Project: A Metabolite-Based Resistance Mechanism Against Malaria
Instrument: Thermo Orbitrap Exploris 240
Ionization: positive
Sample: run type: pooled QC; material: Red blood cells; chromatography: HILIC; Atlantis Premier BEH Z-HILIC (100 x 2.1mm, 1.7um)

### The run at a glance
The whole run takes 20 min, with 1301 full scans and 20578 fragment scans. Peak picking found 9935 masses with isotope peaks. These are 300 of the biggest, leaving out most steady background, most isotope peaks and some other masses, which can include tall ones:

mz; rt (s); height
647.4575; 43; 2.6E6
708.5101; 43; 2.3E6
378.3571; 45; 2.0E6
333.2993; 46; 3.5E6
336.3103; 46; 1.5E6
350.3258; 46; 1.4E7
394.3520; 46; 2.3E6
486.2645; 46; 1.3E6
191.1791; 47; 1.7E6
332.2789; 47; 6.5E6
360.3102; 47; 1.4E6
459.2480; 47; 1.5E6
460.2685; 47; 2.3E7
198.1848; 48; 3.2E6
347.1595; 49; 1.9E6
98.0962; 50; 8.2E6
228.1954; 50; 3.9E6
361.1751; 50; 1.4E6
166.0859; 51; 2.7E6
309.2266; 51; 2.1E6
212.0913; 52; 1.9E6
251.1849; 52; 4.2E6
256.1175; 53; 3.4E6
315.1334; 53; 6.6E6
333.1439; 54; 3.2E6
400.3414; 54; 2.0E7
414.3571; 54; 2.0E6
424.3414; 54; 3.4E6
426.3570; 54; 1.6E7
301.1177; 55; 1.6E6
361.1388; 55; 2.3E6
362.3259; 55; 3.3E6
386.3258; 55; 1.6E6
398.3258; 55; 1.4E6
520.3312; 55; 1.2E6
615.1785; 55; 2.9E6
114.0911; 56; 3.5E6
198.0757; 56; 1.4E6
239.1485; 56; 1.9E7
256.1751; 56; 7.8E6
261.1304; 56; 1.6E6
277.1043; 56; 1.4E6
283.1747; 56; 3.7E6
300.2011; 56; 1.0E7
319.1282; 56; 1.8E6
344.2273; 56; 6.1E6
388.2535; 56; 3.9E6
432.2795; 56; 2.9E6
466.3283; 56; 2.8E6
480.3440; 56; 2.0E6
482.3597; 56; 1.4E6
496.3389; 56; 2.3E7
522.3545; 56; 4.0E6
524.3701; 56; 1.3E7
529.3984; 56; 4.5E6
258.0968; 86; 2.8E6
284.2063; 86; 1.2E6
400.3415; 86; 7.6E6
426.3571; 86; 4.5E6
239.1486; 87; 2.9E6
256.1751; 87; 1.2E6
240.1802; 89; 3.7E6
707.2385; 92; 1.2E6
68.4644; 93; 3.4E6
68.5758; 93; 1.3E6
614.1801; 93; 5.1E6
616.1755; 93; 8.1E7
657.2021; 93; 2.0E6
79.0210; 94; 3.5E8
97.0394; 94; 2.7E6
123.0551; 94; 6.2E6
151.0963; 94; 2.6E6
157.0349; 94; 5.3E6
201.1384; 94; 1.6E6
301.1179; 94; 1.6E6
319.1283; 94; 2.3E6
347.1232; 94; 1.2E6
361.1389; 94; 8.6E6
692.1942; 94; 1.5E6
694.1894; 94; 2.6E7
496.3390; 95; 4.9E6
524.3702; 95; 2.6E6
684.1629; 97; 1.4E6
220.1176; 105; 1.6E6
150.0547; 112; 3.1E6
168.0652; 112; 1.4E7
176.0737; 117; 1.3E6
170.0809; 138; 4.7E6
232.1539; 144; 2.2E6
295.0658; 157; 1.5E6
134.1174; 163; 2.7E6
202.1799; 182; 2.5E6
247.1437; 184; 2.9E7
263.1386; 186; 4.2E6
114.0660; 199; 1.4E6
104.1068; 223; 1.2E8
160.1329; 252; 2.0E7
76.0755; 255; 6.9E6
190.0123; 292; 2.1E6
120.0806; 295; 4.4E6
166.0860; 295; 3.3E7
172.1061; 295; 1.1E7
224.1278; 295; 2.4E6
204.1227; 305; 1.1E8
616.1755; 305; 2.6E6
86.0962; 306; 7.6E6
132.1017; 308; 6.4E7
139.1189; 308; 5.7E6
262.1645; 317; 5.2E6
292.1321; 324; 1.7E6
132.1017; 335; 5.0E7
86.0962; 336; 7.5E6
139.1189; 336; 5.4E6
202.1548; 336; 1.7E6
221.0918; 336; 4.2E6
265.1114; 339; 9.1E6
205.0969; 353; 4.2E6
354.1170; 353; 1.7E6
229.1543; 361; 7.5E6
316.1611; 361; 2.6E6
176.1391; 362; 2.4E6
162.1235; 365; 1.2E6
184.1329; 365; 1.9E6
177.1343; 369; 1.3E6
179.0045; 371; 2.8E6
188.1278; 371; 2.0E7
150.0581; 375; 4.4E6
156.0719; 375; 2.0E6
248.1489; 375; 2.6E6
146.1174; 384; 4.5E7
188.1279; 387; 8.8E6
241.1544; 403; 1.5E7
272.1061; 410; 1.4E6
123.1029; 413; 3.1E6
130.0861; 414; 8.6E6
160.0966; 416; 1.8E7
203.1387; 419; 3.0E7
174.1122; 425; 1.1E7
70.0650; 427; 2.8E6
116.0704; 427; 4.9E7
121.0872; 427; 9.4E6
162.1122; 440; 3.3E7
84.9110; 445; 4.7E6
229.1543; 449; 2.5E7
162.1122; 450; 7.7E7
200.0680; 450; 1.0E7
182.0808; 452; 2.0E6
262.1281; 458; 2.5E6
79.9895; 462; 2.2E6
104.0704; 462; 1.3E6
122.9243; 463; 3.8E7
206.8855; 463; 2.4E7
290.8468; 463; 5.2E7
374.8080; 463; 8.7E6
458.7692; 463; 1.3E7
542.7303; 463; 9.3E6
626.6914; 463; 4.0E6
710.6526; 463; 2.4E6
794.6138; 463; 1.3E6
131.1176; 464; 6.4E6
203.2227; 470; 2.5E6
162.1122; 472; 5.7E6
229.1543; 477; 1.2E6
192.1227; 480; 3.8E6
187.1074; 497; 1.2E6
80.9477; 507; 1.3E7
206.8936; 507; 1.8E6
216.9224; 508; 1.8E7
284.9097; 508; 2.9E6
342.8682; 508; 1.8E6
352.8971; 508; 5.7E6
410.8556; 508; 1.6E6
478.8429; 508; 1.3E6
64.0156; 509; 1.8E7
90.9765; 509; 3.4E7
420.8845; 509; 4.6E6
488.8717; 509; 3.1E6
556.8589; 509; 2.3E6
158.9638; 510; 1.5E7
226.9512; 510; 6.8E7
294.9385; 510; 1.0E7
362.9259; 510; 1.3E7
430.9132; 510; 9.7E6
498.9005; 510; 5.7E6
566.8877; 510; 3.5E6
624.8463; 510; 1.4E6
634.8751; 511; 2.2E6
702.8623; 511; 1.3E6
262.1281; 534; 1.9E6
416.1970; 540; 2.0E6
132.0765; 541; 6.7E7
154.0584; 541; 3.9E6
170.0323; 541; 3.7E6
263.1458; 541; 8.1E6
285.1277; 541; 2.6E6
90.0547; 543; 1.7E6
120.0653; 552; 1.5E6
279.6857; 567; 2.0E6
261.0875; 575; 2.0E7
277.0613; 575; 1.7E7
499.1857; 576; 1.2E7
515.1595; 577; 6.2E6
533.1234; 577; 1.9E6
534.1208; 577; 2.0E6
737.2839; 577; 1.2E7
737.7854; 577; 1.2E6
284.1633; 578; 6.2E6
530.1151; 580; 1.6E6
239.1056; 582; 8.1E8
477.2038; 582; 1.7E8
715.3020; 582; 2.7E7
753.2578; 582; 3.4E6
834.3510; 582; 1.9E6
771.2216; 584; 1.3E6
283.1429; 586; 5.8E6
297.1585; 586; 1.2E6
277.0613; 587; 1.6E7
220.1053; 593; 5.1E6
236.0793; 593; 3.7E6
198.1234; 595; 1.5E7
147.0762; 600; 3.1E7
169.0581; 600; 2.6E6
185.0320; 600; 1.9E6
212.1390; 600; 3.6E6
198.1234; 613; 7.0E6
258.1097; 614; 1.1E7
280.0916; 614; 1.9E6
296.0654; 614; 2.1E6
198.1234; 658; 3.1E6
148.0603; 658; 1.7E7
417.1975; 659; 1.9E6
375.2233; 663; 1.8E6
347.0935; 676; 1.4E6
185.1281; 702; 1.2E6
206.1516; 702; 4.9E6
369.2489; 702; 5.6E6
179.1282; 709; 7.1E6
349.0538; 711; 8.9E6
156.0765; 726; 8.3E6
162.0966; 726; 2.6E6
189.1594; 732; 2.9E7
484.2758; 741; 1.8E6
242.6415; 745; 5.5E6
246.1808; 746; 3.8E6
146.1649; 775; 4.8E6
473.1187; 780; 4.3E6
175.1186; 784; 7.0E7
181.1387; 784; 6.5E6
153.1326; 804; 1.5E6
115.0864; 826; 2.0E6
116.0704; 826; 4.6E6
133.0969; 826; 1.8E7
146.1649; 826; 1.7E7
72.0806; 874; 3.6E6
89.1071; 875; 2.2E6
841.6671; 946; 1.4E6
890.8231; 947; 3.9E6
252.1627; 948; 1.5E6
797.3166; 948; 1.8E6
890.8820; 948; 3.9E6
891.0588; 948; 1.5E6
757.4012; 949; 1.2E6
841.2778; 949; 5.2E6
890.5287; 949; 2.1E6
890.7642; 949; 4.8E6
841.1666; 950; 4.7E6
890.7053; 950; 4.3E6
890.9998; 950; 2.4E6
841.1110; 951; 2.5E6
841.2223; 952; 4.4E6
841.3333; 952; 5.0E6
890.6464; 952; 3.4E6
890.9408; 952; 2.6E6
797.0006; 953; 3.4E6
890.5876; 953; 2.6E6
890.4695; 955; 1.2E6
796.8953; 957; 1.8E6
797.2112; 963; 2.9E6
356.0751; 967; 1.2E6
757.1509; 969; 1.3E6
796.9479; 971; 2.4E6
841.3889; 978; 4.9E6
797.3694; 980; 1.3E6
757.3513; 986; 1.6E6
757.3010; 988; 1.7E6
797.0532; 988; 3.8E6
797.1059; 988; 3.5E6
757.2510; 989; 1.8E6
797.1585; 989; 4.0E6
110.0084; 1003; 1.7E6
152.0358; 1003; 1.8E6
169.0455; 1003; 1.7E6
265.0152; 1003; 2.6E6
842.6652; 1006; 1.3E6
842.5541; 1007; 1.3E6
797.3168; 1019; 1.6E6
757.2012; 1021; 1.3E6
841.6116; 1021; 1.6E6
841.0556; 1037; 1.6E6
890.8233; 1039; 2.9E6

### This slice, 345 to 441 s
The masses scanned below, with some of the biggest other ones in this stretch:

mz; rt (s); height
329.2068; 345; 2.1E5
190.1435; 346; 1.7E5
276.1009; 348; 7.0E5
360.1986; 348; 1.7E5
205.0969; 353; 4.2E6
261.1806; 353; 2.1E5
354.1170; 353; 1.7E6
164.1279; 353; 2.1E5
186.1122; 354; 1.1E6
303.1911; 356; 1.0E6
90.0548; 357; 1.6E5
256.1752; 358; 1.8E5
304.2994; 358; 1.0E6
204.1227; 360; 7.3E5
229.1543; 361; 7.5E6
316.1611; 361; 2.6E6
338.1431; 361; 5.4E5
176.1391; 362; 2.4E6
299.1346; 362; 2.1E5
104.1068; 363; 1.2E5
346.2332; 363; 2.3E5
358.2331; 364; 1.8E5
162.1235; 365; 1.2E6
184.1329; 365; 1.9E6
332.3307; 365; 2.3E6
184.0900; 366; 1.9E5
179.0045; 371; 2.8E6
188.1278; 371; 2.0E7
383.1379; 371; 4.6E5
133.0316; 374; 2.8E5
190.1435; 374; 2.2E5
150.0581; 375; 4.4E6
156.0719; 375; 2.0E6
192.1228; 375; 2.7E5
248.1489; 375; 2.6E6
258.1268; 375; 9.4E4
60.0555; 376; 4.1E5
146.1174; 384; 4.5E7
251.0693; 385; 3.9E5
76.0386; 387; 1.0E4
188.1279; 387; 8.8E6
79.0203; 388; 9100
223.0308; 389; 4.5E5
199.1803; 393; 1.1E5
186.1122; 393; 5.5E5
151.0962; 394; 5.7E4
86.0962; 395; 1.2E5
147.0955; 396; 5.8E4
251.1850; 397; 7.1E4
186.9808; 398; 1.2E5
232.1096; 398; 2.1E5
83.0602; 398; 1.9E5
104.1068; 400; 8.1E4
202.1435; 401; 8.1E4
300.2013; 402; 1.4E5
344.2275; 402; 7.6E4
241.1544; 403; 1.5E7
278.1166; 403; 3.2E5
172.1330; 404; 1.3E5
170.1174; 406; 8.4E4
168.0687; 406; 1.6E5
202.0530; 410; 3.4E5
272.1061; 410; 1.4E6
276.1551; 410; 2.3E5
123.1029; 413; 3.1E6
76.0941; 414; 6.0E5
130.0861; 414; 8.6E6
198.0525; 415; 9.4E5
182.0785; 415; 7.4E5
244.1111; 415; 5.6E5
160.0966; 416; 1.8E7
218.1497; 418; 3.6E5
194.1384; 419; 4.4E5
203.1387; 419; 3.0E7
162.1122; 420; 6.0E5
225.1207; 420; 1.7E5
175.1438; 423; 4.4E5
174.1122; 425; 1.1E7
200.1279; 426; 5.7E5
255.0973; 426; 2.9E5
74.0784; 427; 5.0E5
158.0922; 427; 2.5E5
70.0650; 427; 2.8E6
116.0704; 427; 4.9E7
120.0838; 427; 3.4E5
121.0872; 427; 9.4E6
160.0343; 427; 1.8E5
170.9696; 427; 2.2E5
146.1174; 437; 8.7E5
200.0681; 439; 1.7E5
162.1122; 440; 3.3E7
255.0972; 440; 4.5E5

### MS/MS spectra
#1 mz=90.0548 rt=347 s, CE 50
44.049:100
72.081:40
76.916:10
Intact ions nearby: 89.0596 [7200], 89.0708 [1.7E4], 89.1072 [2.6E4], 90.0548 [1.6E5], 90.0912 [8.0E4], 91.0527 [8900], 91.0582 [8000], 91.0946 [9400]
Ion C3H8NO2+, likely [M+H]+ of C3H7NO2; structure open. (p = 0.76).
Peak formulas, by exact mass: 44.049 C2H6N+ (CH2O2 lost)
Structure candidates for C3H7NO2 [M+H]+, most likely first: Alanine, CC(N)C(=O)O: 14% | beta-Alanine, NCCC(=O)O: 4% | Sarcosine, CNCC(=O)O: 4% | other: 78%

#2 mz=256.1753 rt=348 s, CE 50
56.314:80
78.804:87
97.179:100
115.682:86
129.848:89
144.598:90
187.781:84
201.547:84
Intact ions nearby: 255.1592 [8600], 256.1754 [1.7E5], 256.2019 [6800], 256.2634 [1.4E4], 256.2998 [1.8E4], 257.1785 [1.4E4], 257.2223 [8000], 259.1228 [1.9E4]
Ion formula C10H26NO6+; adduct and structure open. This ion alone may not settle the call. Some main peaks are unassigned, so the spectrum may be mixed.

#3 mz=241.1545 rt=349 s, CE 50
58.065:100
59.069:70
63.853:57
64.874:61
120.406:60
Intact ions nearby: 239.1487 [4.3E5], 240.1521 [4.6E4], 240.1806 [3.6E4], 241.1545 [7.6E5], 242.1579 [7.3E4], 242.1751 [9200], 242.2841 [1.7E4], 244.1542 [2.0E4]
Ion formula C12H21N2O3+; adduct and structure open. A better scan would help confirm this. Some main peaks are unassigned, so the spectrum may be mixed.

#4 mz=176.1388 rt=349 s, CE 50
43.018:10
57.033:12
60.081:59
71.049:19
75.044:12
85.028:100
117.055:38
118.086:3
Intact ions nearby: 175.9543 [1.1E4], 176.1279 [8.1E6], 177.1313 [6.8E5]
Tentative composition C7H18N3O2+. (p = 0.57) The spectrum may be mixed.
Peak formulas, by exact mass: 43.018 C2H3O+ (C5H15N3O lost) | 57.033 C3H5O+ (C4H13N3O lost) | 60.081 C3H10N+ (C4H8N2O2 lost) | 71.049 C4H7O+ (C3H11N3O lost) | 75.044 C3H7O2+ (C4H11N3 lost) | 85.028 C4H5O2+
Structure candidates for C7H18N3O2 [M]+, most likely first: C[N+](C)(C)CC(O)CC(=O)NN (in silico): 14% | other: 86%

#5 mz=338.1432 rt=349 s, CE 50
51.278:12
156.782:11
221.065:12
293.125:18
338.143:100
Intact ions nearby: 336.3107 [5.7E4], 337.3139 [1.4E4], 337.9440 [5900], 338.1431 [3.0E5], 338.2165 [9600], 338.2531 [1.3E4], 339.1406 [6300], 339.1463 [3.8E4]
Ion formula C12H21N5NaO5+; adduct and structure open. A better scan would help confirm this.

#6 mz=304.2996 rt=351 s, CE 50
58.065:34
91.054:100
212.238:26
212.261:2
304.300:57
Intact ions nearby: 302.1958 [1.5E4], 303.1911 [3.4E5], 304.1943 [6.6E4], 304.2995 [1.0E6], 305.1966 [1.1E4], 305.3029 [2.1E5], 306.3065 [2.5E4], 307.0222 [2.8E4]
Ion formula C21H38N+; adduct and structure open. (p = 1.00). Likely class: Benzene and substituted derivatives.
Peak formulas, by exact mass: 58.065 C3H8N+ | 91.054 C7H7+ | 212.238 C14H30N+ (C7H8 lost) | 304.300 C21H38N+ (precursor)

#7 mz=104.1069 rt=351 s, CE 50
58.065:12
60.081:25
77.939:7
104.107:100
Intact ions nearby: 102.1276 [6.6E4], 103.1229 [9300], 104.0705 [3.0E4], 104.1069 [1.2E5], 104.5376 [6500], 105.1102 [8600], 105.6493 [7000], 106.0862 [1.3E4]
Ion formula C5H14NO+; adduct and structure open. (p = 1.00).
Peak formulas, by exact mass: 58.065 C3H8N+ (C2H6O lost) | 60.081 C3H10N+ (C2H4O lost) | 104.107 C5H14NO+ (precursor)

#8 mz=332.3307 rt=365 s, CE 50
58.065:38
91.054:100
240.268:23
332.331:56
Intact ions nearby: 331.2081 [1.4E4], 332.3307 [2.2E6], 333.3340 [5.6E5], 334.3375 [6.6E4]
Benzyl-dimethyl-tetradecylammonium, CCCCCCCCCCCCCC[N+](C)(C)Cc1ccccc1 or a close isomer (C23H42N, [M]+). (p = 0.97).
Peak formulas, by exact mass: 58.065 C3H8N+ | 91.054 C7H7+ | 240.268 C16H34N+ (C7H8 lost) | 332.331 C23H42N+ (precursor)

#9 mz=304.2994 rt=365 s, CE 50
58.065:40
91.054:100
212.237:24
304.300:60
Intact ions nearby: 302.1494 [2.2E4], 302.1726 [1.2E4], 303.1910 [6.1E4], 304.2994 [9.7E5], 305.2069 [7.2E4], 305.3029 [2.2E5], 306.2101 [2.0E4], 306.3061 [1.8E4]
Benzododecinium, CCCCCCCCCCCC[N+](C)(C)Cc1ccccc1 or a close isomer (C21H38N, [M]+). (p = 0.97). Likely class: Benzene and substituted derivatives.
Peak formulas, by exact mass: 58.065 C3H8N+ | 91.054 C7H7+ | 212.237 C14H30N+ (C7H8 lost) | 304.300 C21H38N+ (precursor)

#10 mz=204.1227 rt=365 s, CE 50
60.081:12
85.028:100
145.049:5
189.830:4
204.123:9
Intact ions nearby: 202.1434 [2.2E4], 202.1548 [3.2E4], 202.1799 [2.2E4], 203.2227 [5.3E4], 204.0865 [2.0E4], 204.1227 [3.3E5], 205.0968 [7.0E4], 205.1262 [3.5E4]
Ion formula C9H18NO4+; adduct and structure open. (p = 1.00). Likely class: Carboxylic acids and derivatives.
Peak formulas, by exact mass: 60.081 C3H10N+ (C6H8O4 lost) | 85.028 C4H5O2+ (C5H13NO2 lost) | 145.049 C6H9O4+ (C3H9N lost) | 204.123 C9H18NO4+ (precursor)

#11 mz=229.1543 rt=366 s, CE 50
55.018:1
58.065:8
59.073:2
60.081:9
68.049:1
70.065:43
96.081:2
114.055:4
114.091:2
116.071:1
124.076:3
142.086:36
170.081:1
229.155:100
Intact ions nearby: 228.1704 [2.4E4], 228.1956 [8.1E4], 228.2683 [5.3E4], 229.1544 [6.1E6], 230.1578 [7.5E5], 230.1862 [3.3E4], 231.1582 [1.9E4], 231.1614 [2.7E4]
Ion formula C11H21N2O3+; adduct and structure open. (p = 0.99). Likely class: Carboxylic acids and derivatives.
Peak formulas, by exact mass: 58.065 C3H8N+ (C8H13NO3 lost) | 60.081 C3H10N+ (C8H11NO3 lost) | 70.065 C4H8N+ (C7H13NO3 lost) | 96.081 C6H10N+ (C5H11NO3 lost) | 114.055 C5H8NO2+ (C6H13NO lost) | 114.091 C6H12NO+ (C5H9NO2 lost) | 124.076 C7H10NO+ (C4H11NO2 lost) | 142.086 C7H12NO2+ (C4H9NO lost) | 229.155 C11H21N2O3+ (precursor)

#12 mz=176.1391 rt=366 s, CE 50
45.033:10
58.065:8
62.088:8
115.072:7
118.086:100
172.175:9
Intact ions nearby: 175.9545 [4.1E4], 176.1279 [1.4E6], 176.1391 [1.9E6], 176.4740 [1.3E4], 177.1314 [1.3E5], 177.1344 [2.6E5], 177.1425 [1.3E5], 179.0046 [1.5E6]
Ion formula C7H18N3O2+; adduct and structure open. (p = 0.93).
Peak formulas, by exact mass: 45.033 C2H5O+ (C5H13N3O lost) | 58.065 C3H8N+ (C4H10N2O2 lost) | 118.086 C5H12NO2+ (C2H6N2 lost)

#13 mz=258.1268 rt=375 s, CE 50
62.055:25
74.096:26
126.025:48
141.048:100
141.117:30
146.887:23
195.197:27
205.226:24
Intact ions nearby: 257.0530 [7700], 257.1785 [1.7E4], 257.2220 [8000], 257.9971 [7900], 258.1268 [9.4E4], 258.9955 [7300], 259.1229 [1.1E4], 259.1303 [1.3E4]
Small ions: 74.096 C4H12N+. Ranked ion formulas (unconfirmed): C11H20N3O2S+ 0.15.

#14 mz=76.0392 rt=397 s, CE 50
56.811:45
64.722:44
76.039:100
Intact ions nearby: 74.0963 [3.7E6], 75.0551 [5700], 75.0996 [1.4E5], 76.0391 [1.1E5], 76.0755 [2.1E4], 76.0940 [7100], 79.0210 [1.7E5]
Tentative composition C2H6NO2+. A better scan would help confirm this.

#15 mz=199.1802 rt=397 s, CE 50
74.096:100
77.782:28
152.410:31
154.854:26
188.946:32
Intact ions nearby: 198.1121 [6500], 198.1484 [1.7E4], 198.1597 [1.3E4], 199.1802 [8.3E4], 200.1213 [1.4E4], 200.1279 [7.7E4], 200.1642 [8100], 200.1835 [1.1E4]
Tentative composition C11H23N2O+. Some main peaks are unassigned, so the spectrum may be mixed.

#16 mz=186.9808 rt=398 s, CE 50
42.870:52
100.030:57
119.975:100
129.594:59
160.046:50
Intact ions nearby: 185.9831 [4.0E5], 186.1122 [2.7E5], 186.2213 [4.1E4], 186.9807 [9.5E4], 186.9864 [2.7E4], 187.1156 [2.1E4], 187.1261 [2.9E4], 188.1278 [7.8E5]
Likely inorganic or metal-containing ion. A better scan would help confirm this. (p = 0.78) The spectrum may be mixed.

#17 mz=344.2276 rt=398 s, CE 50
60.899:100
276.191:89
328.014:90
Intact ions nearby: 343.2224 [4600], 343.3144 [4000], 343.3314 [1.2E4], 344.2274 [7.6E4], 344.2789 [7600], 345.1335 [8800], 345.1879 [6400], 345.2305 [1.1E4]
Tentative composition C14H34NO8+. A better scan would help confirm this. Some main peaks are unassigned, so the spectrum may be mixed.

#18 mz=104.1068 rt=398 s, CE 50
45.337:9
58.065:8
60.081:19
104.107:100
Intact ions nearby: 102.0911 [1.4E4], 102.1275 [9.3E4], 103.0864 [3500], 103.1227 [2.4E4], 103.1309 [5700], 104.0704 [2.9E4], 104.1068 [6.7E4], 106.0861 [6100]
Best structure, with high confidence: Choline, C[N+](C)(C)CCO (C5H14NO, [M]+). (p = 0.93).
Peak formulas, by exact mass: 58.065 C3H8N+ dimethyliminium | 60.081 C3H10N+ protonated trimethylamine | 104.107 C5H14NO+ (precursor)
Structure candidates for C5H14NO [M]+, most likely first: Choline, C[N+](C)(C)CCO: 93% | other: 7%

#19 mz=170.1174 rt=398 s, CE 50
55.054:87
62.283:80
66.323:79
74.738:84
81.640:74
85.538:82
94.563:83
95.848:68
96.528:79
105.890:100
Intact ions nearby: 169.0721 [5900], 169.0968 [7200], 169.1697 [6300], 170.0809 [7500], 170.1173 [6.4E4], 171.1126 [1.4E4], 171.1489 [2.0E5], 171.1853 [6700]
Tentative composition C9H16NO2+. A better scan would help confirm this. Some main peaks are unassigned, so the spectrum may be mixed.

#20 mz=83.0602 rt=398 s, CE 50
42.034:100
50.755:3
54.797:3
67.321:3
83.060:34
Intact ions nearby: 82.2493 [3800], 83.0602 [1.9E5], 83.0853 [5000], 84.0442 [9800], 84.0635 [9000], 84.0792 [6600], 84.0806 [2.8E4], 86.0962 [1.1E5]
Ion formula C4H7N2+; adduct and structure open. A better scan would help confirm this. (p = 0.98).
Peak formulas, by exact mass: 42.034 C2H4N+ (C2H3N lost) | 83.060 C4H7N2+ (precursor)

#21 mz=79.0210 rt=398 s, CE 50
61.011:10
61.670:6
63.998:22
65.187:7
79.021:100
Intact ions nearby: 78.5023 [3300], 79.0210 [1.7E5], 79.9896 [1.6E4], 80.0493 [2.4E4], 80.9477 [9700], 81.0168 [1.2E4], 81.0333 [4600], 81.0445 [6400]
Best structure, with high confidence: Dimethyl sulfoxide, C[S+](C)[O-] (C2H6OS, [M+H]+). (p = 0.90).
Peak formulas, by exact mass: 61.011 C2H5S+ (H2O lost) | 79.021 C2H7OS+ (precursor)
Structure candidates for C2H6OS [M+H]+, most likely first: Dimethyl sulfoxide, C[S+](C)[O-]: 90% | other: 10%

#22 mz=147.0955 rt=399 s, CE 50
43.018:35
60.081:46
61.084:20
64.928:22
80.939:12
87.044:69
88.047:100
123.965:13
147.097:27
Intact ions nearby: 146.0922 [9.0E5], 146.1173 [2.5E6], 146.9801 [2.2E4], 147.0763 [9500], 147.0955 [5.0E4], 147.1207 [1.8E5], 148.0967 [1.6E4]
Ion formula C5H12N3O2+; adduct and structure open. What was isolated is the M+1 isotope of that ion. The spectrum may be mixed.

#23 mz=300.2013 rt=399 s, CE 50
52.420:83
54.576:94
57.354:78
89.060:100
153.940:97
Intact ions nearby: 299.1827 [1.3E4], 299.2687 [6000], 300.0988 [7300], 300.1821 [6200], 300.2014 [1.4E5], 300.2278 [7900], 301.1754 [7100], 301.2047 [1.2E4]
Tentative composition C12H30NO7+. This ion alone may not settle the call. Some main peaks are unassigned, so the spectrum may be mixed.

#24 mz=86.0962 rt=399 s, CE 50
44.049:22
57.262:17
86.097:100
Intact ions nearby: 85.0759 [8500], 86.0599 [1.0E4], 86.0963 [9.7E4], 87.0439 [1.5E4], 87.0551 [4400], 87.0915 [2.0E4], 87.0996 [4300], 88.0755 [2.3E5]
Ion C5H12N+, likely [M+H]+ of C5H11N; structure open. A better scan would help confirm this. (p = 0.82).
Peak formulas, by exact mass: 44.049 C2H6N+ (C3H6 lost) | 86.097 C5H12N+ (precursor)
Structure candidates, most likely first: Piperidine, C1CCNCC1 as [M+H]+: 28% | 4-aminopentan-2-ol, CC(N)CC(C)O as [M+H-H2O]+: 5% | 3-methylbutan-1-imine, CC(C)CC=N as [M+H]+: 3% | other: 64%

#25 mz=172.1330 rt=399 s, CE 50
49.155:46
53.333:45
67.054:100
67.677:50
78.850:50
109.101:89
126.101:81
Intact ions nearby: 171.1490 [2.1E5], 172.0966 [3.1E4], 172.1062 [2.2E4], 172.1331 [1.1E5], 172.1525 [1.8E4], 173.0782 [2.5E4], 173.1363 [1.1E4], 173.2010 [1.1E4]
Ion formula C9H18NO2+; adduct and structure open. Some main peaks are unassigned, so the spectrum may be mixed.

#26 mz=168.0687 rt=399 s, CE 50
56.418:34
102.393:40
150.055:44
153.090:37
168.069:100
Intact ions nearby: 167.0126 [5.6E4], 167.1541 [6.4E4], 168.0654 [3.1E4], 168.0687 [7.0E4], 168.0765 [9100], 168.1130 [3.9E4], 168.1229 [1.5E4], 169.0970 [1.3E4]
Tentative composition C5H14NO3S+. A better scan would help confirm this. The spectrum may be mixed.

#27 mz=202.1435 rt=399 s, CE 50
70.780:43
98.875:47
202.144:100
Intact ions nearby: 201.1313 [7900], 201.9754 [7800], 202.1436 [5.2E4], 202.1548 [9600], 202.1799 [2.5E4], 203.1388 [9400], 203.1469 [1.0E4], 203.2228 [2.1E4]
Ion formula C10H20NO3+; adduct and structure open. A better scan would help confirm this. The spectrum may be mixed.

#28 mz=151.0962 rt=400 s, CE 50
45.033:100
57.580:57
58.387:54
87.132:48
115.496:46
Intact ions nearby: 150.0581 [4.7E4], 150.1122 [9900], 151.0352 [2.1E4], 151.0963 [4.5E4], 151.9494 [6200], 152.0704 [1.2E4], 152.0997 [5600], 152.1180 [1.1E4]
Ion formula C6H15O4+; adduct and structure open. A better scan would help confirm this. Some main peaks are unassigned, so the spectrum may be mixed.

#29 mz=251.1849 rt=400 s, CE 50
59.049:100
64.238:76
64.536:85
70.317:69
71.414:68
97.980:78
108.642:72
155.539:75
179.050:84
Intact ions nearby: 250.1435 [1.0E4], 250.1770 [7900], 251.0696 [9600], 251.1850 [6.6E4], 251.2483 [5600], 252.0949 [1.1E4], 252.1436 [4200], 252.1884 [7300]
Tentative composition C12H27O5+. Some main peaks are unassigned, so the spectrum may be mixed.

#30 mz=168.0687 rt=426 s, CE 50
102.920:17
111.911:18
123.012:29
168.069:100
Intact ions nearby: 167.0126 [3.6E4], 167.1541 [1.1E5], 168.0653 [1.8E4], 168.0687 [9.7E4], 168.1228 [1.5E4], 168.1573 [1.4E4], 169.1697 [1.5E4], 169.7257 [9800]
Ion formula C5H14NO3S+; adduct and structure open. A better scan would help confirm this.

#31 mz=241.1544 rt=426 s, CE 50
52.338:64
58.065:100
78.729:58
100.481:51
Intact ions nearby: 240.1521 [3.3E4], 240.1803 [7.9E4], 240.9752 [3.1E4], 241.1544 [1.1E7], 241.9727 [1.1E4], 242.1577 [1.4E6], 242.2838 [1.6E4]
Ion formula C12H21N2O3+; adduct and structure open. A better scan would help confirm this. Some main peaks are unassigned, so the spectrum may be mixed.

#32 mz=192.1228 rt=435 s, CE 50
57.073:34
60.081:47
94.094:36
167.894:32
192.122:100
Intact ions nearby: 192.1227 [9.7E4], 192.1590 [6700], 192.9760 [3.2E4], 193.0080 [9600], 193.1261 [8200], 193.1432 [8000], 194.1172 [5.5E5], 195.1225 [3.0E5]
Ion formula C8H18NO4+; adduct and structure open.

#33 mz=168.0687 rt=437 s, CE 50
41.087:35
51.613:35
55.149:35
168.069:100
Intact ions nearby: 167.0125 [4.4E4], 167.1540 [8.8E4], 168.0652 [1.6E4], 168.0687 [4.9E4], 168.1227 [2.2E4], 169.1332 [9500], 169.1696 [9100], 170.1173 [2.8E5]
Ion formula C5H14NO3S+; adduct and structure open. A better scan would help confirm this.

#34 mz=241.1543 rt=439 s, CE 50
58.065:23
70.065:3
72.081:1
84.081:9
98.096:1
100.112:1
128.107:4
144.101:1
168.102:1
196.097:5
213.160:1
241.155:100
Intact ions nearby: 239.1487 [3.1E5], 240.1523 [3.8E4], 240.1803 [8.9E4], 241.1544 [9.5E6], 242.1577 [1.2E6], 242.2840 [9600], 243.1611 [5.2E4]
Ion formula C12H21N2O3+; adduct and structure open. (p = 1.00). Likely class: Carboxylic acids and derivatives.
Peak formulas, by exact mass: 58.065 C3H8N+ (C9H13NO3 lost) | 70.065 C4H8N+ (C8H13NO3 lost) | 84.081 C5H10N+ (C7H11NO3 lost) | 98.096 C6H12N+ (C6H9NO3 lost) | 128.107 C7H14NO+ (C5H7NO2 lost) | 144.101 C7H14NO2+ (C5H7NO lost) | 168.102 C9H14NO2+ (C3H7NO lost) | 196.097 C10H14NO3+ (C2H7N lost) | 241.155 C12H21N2O3+ (precursor)

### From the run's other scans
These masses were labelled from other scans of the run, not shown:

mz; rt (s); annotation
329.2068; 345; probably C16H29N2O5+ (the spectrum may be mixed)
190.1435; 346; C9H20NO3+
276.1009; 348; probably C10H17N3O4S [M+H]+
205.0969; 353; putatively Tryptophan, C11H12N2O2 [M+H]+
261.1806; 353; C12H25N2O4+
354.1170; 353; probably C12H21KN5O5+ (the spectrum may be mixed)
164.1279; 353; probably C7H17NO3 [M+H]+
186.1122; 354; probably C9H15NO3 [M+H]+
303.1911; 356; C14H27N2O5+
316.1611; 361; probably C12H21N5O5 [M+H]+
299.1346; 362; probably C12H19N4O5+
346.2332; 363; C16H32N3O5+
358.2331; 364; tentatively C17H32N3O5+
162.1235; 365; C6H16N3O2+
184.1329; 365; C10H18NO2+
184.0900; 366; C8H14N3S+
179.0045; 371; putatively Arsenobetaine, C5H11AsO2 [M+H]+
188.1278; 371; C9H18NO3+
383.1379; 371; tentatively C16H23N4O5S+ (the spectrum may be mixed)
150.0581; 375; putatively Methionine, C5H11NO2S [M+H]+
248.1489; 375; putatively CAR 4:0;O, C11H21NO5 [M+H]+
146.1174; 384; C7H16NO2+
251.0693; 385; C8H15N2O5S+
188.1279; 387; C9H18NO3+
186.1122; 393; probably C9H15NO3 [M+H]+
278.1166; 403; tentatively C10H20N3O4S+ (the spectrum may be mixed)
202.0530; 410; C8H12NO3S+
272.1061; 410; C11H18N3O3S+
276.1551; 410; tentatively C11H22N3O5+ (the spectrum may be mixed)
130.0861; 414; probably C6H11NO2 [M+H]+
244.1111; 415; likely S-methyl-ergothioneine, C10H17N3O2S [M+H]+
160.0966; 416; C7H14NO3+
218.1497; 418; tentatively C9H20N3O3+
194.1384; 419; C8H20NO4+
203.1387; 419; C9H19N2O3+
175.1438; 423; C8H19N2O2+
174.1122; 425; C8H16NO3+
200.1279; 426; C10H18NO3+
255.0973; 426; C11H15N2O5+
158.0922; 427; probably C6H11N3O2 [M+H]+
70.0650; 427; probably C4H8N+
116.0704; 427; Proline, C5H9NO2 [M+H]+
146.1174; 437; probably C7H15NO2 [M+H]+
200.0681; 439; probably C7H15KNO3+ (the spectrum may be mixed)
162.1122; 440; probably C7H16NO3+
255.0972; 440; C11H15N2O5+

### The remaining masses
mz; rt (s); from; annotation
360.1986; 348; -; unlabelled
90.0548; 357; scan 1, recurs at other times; probably C3H7NO2 [M+H]+ (perhaps background, or a peak's tail)
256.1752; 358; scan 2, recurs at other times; probably C10H26NO6+ (the spectrum may be mixed) (perhaps background, or a peak's tail)
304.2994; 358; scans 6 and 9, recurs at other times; Benzododecinium or an isomer, C21H38N [M]+, usually a lab contaminant (perhaps background, or a peak's tail)
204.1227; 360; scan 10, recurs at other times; C9H18NO4+ (perhaps background, or a peak's tail)
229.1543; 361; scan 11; C11H21N2O3+
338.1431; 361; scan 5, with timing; probably [M+Na]+ of the molecule that gives 316.1611 (C12H21N5O5)
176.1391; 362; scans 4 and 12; tentatively C7H18N3O2+ (the spectrum may be mixed)
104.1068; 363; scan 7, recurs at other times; C5H14NO+ (perhaps background, or a peak's tail)
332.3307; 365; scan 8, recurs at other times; Benzyl-dimethyl-tetradecylammonium or an isomer, C23H42N [M]+, usually a lab contaminant (perhaps background, or a peak's tail)
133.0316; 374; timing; probably [M+H-NH3]+ of the molecule that gives 150.0581 (putatively Methionine)
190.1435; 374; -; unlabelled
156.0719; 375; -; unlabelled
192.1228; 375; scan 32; probably C8H18NO4+
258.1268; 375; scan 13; unlabelled
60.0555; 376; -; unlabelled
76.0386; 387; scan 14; tentatively C2H6NO2+
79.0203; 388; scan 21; Dimethyl sulfoxide, C2H6OS [M+H]+, usually a lab contaminant
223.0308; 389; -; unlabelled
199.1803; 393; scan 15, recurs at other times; tentatively C11H23N2O+ (the spectrum may be mixed) (perhaps background, or a peak's tail)
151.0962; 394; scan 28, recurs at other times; probably C6H15O4+ (the spectrum may be mixed) (perhaps background, or a peak's tail)
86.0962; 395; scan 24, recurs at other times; probably C5H11N [M+H]+ (perhaps background, or a peak's tail)
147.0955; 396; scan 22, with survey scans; probably an isotope peak of 146.0923
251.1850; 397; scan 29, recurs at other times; tentatively C12H27O5+ (the spectrum may be mixed) (perhaps background, or a peak's tail)
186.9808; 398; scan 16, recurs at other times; probably an inorganic or metal-containing ion (perhaps background, or a peak's tail)
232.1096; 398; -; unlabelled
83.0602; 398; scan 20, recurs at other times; probably C4H7N2+ (perhaps background, or a peak's tail)
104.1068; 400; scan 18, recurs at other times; Choline, C5H14NO [M]+ (perhaps background, or a peak's tail)
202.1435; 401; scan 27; probably C10H20NO3+ (the spectrum may be mixed)
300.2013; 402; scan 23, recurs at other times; tentatively C12H30NO7+ (the spectrum may be mixed) (perhaps background, or a peak's tail)
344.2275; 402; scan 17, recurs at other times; tentatively C14H34NO8+ (the spectrum may be mixed) (perhaps background, or a peak's tail)
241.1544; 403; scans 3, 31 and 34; probably C12H21N2O3+ (the spectrum may be mixed)
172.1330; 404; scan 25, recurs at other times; probably C9H18NO2+ (the spectrum may be mixed) (perhaps background, or a peak's tail)
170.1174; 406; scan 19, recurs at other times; tentatively C9H16NO2+ (the spectrum may be mixed) (perhaps background, or a peak's tail)
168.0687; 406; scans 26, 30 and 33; tentatively C5H14NO3S+ (the spectrum may be mixed)
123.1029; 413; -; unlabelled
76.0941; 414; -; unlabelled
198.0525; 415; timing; probably [M+K]+ of the molecule that gives 160.0966 (C7H13NO3)
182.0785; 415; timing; probably [M+Na]+ of the molecule that gives 160.0966 (C7H13NO3)
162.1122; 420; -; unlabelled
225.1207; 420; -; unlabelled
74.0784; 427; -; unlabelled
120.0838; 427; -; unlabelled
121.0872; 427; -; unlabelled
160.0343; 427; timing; probably [M+2Na-H]+ of the molecule that gives 116.0704 (Proline)
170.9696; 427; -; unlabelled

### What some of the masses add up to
- At 361 s, 2 masses probably come from one molecule, C12H21N5O5: 316.1611 [M+H]+ and 338.1431 [M+Na]+.
- At 375 s, 2 masses probably come from one molecule, putatively Methionine (C5H11NO2S): 150.0581 [M+H]+ and 133.0316 [M+H-NH3]+.
- At 416 s, 3 masses probably come from one molecule, C7H13NO3: 160.0966 [M+H]+, 182.0785 [M+Na]+ and 198.0525 [M+K]+.
- At 427 s, 2 masses probably come from one molecule, Proline (C5H9NO2): 116.0704 [M+H]+ and 160.0343 [M+2Na-H]+.